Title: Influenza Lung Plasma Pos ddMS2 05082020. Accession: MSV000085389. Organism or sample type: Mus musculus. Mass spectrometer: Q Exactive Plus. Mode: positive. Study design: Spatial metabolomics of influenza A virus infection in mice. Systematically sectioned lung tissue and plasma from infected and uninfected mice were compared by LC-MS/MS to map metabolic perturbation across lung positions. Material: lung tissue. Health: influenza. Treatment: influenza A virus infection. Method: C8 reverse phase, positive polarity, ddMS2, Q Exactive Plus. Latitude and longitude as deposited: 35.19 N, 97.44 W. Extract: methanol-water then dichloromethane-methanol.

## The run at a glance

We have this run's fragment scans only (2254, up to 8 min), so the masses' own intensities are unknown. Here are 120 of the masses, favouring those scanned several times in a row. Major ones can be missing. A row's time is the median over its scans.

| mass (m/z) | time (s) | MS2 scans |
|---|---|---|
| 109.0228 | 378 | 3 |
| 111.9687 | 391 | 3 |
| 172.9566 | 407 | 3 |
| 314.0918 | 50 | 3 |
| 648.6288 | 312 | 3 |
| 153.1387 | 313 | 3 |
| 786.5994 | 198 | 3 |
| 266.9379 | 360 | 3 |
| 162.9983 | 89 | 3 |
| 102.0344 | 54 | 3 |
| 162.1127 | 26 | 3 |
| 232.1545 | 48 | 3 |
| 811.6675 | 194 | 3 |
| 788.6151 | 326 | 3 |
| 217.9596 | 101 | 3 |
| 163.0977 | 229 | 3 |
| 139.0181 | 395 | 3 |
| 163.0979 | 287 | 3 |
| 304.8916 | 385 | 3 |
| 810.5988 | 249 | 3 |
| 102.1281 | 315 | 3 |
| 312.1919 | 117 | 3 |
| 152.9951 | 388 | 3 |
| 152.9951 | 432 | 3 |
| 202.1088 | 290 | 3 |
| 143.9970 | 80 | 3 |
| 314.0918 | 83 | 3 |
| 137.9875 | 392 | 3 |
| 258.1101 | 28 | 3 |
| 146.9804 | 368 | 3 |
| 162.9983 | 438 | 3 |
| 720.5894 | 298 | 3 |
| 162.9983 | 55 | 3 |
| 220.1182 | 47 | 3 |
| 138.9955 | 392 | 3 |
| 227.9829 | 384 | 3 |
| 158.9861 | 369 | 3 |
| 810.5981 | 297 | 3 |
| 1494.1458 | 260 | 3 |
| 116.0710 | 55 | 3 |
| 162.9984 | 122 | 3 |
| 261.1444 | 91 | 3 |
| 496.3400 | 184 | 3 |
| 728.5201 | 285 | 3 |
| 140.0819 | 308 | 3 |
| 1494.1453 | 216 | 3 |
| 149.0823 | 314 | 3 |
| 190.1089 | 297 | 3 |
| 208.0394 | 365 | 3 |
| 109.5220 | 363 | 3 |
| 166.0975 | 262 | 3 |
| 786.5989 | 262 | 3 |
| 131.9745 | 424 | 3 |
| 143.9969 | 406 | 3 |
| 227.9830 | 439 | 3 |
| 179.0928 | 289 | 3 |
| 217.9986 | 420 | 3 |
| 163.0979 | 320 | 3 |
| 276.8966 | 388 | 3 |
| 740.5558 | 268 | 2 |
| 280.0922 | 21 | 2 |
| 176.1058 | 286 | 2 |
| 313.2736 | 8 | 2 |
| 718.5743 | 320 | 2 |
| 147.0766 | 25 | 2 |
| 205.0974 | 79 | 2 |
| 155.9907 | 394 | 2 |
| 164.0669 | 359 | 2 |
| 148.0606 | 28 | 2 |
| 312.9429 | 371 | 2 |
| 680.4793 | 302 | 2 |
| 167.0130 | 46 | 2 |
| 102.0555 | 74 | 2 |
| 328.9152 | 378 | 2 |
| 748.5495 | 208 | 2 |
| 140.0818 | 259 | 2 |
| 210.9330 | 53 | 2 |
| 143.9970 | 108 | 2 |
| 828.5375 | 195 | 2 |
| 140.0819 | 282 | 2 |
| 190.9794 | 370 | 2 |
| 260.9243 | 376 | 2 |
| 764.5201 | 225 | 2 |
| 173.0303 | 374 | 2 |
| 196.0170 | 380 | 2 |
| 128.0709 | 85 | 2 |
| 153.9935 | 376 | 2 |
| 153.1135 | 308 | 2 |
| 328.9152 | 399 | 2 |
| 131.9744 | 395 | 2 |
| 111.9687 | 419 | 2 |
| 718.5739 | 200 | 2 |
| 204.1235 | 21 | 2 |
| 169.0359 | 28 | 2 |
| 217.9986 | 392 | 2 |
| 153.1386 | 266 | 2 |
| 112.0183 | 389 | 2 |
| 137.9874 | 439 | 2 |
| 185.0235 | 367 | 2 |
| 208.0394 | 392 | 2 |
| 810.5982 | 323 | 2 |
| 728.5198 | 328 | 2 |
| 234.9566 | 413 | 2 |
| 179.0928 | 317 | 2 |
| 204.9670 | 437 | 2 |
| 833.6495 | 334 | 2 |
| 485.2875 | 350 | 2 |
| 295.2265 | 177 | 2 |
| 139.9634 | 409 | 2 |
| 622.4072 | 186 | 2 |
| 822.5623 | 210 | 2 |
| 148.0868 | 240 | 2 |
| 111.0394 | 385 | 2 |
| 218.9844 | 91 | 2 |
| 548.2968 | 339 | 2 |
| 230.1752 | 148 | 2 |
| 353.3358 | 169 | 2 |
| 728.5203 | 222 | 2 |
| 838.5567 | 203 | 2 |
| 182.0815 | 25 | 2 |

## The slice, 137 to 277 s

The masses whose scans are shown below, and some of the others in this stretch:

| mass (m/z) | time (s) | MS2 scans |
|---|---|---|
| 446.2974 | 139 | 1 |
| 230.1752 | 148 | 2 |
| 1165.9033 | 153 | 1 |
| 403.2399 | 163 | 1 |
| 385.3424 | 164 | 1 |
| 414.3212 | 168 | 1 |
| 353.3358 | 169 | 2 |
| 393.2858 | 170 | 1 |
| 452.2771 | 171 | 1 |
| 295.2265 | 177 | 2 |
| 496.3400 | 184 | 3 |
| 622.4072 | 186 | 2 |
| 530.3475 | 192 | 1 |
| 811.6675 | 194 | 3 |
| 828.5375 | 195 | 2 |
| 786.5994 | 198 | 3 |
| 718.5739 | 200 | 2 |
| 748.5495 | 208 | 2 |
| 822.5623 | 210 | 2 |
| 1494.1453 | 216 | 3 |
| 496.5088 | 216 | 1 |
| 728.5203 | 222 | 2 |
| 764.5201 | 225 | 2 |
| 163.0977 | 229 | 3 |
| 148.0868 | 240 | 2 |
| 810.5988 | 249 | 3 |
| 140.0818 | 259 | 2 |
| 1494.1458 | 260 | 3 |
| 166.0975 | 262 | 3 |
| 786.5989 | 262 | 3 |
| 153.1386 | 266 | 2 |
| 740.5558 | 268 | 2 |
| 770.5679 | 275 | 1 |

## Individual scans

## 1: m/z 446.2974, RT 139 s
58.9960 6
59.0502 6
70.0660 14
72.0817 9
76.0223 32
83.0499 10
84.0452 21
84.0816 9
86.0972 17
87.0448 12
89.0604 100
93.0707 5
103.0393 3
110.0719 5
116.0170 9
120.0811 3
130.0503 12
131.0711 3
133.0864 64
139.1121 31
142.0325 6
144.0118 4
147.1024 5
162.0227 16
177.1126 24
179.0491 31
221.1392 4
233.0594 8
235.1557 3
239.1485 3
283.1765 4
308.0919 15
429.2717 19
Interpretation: Best ion formula, uncertain: C19H44NO10+. A better scan would help confirm this. (p = 0.85).
Annotated peaks: 429.2717: C19H41O10+ (NH3 lost) | 283.1765: C12H27O7+ | 221.1392: C10H21O5+ | 177.1126: C8H17O4+ | 147.1024: C7H15O3+ | 139.1121: C9H15O+ | 133.0864: C6H13O3+ | 93.0707: C7H9+ | 89.0604: C4H9O2+ | 87.0448: C4H7O2+ | 83.0499: C5H7O+ | 59.0502: C3H7O+

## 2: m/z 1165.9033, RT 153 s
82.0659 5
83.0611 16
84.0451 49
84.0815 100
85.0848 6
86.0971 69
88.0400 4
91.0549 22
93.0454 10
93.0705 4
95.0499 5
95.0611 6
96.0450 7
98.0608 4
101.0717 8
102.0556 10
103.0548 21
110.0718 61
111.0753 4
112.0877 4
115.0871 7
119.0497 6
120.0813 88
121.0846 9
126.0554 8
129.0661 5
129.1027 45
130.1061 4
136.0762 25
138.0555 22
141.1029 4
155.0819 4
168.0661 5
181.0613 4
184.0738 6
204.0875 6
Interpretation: Small ions: 138.0555 C7H8NO2+, 120.0813 C8H10N+, 115.0871 C5H11N2O+, 110.0718 C5H8N3+, 103.0548 C8H7+, 102.0556 C4H8NO2+, 101.0717 C4H9N2O+, 96.0450 C5H6NO+, 95.0611 C5H7N2+, 93.0454 C5H5N2+, 91.0549 C7H7+, 86.0971 C5H12N+, 84.0815 C5H10N+, 84.0451 C4H6NO+, 83.0611 C4H7N2+. Commonly read as 120.0813 (phenylalanine immonium), 110.0718 (histidine immonium), 91.0549 (benzyl or tropylium), though other structures fit.

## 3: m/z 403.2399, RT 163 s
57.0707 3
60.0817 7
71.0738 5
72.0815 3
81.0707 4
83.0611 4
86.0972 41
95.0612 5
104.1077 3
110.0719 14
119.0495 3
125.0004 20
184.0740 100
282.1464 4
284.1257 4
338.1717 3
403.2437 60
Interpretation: Small ions: 110.0719 C5H8N3+, 95.0612 C5H7N2+, 86.0972 C5H12N+, 60.0817 C3H10N+.

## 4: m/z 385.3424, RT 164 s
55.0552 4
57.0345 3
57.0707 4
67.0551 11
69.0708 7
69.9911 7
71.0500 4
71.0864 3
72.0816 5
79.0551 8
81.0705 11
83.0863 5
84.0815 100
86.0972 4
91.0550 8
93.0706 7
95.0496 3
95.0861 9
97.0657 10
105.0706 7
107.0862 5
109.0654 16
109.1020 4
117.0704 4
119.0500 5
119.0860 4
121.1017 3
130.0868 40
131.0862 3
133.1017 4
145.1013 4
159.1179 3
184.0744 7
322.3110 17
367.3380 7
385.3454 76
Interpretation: Ion C22H45N2O3+, likely [M+H]+ of C22H44N2O3; structure open. (p = 0.91). Class: Carboxylic acids and derivatives.
Annotated peaks: 385.3454: C22H45N2O3+ (precursor) | 322.3110: C21H40NO+ (CH5NO2 lost) | 133.1017: C10H13+ | 130.0868: C6H12NO2+ | 119.0500: C8H7O+ | 117.0704: C9H9+ | 109.1020: C8H13+ | 109.0654: C7H9O+ | 107.0862: C8H11+ | 105.0706: C8H9+ | 97.0657: C6H9O+ | 95.0861: C7H11+ | 93.0706: C7H9+ | 91.0550: C7H7+ | 86.0972: C5H12N+ | 84.0815: C5H10N+ | 83.0863: C6H11+ | 81.0705: C6H9+ | 79.0551: C6H7+ | 72.0816: C4H10N+ | 69.0708: C5H9+ | 67.0551: C5H7+

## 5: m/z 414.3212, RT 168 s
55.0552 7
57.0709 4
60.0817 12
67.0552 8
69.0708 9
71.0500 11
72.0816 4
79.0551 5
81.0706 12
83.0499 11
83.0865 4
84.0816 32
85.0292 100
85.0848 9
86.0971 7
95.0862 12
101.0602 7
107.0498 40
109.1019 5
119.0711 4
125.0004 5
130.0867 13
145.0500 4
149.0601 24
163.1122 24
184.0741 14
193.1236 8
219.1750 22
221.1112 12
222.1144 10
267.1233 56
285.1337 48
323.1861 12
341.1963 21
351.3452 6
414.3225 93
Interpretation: Fragments are those of a acylcarnitine. Mass fits CAR 16:1;O, C23H43NO5, as [M+H]+.
Annotated peaks: 414.3225: C23H44NO5+ (precursor) | 222.1144: C12H16NO3+ | 219.1750: C15H23O+ | 193.1236: C12H17O2+ | 163.1122: C11H15O+ | 149.0601: C9H9O2+ | 130.0867: C6H12NO2+ | 109.1019: C8H13+ | 107.0498: C7H7O+ | 101.0602: C5H9O2+ | 95.0862: C7H11+ | 86.0971: C5H12N+ | 85.0292: C4H5O2+ | 84.0816: C5H10N+ | 83.0499: C5H7O+ | 81.0706: C6H9+ | 79.0551: C6H7+ | 72.0816: C4H10N+ | 71.0500: C4H7O+ | 69.0708: C5H9+ | 67.0552: C5H7+ | 60.0817: C3H10N+ | 57.0709: C4H9+ | 55.0552: C4H7+

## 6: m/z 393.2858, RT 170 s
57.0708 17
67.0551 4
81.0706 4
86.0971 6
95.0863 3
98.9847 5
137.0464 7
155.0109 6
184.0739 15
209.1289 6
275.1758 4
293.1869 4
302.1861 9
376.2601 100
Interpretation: Best ion formula, uncertain: C21H37N4O3+. (p = 0.60).
Annotated peaks: 376.2601: C21H34N3O3+ (NH3 lost) | 209.1289: C11H17N2O2+ | 137.0464: C5H5N4O+ | 86.0971: C5H12N+ | 81.0706: C6H9+ | 57.0708: C4H9+
Candidates for C21H33N3O3 [M+NH4]+, with the chance of each: CC(C)(C)C(=O)Nc1cc(NC(=O)C(C)(C)C)cc(NC(=O)C(C)(C)C)c1 (0.29) | none of these (0.71)

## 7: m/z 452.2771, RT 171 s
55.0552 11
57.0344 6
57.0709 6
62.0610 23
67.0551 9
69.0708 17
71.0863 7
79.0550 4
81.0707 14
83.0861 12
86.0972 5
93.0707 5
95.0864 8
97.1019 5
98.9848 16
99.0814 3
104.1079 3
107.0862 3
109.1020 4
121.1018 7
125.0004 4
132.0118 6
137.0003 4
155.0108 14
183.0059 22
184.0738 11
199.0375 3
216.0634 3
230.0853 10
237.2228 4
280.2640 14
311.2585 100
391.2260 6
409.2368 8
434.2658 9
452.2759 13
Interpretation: Appears at about the same time as scan 5, and the two masses fit one molecule, C23H43NO5, as [M+H]+ there and [M+K]+ here. Going by this scan only: Ion formula C21H43NO7P+; adduct and structure open. (p = 1.00). Class: Glycerophospholipids.
Annotated peaks: 452.2759: C21H43NO7P+ (precursor) | 409.2368: C19H38O7P+ (C2H5N lost) | 391.2260: C19H36O6P+ (C2H7NO lost) | 311.2585: C19H35O3+ | 280.2640: C18H34NO+ | 184.0738: C5H15NO4P+ | 183.0059: C4H8O6P+ | 155.0108: C3H8O5P+ | 121.1018: C9H13+ | 109.1020: C8H13+ | 98.9848: H4O4P+ | 97.1019: C7H13+ | 95.0864: C7H11+ | 93.0707: C7H9+ | 86.0972: C5H12N+ | 83.0861: C6H11+ | 81.0707: C6H9+ | 71.0863: C5H11+ | 69.0708: C5H9+ | 67.0551: C5H7+ | 62.0610: C2H8NO+ | 57.0709: C4H9+ | 57.0344: C3H5O+ | 55.0552: C4H7+

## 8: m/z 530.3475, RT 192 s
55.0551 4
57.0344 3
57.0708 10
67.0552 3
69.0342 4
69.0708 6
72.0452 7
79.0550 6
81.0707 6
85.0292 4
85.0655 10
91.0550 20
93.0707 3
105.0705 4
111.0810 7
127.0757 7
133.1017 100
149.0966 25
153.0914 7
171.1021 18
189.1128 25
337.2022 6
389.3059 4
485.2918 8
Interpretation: Ion C31H48NO6+, likely [M+NH4]+ of C31H44O6; structure open. (p = 0.90). Class: Benzene and substituted derivatives.
Annotated peaks: 485.2918: C29H41O6+ (C2H7N lost) | 389.3059: C25H41O3+ | 337.2022: C19H29O5+ | 189.1128: C9H17O4+ | 171.1021: C9H15O3+ | 153.0914: C9H13O2+ | 149.0966: C10H13O+ | 133.1017: C10H13+ | 127.0757: C7H11O2+ | 111.0810: C7H11O+ | 105.0705: C8H9+ | 91.0550: C7H7+ | 85.0655: C5H9O+ | 81.0707: C6H9+ | 79.0550: C6H7+ | 69.0708: C5H9+ | 57.0708: C4H9+

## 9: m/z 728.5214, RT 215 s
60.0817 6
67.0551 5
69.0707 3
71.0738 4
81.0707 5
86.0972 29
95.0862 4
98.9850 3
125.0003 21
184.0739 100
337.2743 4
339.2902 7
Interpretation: Ion C40H75NO8P+, likely [M+H]+ of C40H74NO8P; structure open. (p = 0.96).
Annotated peaks: 339.2902: C21H39O3+ | 337.2743: C21H37O3+ | 184.0739: C5H15NO4P+ | 125.0003: C2H6O4P+ | 86.0972: C5H12N+ | 81.0707: C6H9+ | 67.0551: C5H7+ | 60.0817: C3H10N+

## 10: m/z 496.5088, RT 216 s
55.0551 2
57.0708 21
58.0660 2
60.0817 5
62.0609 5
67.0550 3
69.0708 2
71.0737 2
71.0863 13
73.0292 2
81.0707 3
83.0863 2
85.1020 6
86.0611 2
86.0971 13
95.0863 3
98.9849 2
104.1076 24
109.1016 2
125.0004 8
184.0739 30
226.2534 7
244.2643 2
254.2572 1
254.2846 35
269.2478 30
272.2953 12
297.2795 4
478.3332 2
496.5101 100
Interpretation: Small ions: 104.1076 C5H14NO+, 95.0863 C7H11+, 86.0971 C5H12N+, 85.1020 C6H13+, 83.0863 C6H11+, 81.0707 C6H9+, 73.0292 C3H5O2+, 71.0863 C5H11+, 69.0708 C5H9+, 67.0550 C5H7+, 62.0609 C2H8NO+, 60.0817 C3H10N+, 58.0660 C3H8N+, 57.0708 C4H9+, 55.0551 C4H7+. Commonly read as 104.1076 (choline), though other structures fit.

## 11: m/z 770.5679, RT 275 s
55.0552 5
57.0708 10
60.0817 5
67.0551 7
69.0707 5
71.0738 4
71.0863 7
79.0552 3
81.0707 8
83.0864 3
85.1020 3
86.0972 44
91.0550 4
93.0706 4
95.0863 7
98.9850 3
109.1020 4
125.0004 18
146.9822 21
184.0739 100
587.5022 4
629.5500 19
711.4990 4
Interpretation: Ion formula C43H81NO8P+; adduct and structure open. (p = 0.99). Class: Glycerophospholipids.
Annotated peaks: 711.4990: C40H72O8P+ (C3H9N lost) | 184.0739: C5H15NO4P+ | 125.0004: C2H6O4P+ | 109.1020: C8H13+ | 95.0863: C7H11+ | 86.0972: C5H12N+ | 81.0707: C6H9+ | 71.0863: C5H11+ | 69.0707: C5H9+ | 67.0551: C5H7+ | 60.0817: C3H10N+ | 57.0708: C4H9+ | 55.0552: C4H7+

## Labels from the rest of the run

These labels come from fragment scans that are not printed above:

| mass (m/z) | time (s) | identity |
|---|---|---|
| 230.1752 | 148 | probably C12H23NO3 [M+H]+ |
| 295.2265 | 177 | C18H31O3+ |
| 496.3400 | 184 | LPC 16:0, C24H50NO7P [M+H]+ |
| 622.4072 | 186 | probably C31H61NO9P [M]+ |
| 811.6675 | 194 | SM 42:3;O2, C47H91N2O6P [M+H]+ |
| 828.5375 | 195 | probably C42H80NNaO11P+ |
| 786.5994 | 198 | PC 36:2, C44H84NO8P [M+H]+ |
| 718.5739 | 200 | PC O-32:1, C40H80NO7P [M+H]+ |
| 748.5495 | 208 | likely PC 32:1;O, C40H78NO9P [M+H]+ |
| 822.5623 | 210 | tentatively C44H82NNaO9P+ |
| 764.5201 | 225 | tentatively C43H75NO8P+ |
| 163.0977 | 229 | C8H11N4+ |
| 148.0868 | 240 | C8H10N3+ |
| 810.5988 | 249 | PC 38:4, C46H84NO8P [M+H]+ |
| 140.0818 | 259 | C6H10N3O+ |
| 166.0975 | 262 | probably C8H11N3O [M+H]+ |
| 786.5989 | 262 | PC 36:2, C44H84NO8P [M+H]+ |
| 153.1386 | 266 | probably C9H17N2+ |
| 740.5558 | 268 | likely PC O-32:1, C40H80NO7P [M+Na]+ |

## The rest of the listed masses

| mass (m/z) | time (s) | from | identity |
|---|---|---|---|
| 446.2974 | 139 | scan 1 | tentatively C19H44NO10+ |
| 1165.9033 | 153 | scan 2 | unlabelled |
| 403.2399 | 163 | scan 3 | unlabelled |
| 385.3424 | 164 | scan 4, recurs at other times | probably C22H44N2O3 [M+H]+ (perhaps background, or a peak's tail) |
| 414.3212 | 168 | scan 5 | CAR 16:1;O, C23H43NO5 [M+H]+ |
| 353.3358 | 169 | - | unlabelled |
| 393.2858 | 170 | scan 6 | tentatively C21H37N4O3+ |
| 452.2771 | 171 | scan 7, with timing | C21H43NO7P+, though it may just be [M+K]+ of the molecule that gives 414.3212 (CAR 16:1;O) |
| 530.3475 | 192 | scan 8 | probably C31H44O6 [M+NH4]+ |
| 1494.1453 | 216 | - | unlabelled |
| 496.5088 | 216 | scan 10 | unlabelled |
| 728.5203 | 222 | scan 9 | probably C40H74NO8P [M+H]+ |
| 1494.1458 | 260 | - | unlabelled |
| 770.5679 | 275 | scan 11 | C43H81NO8P+ |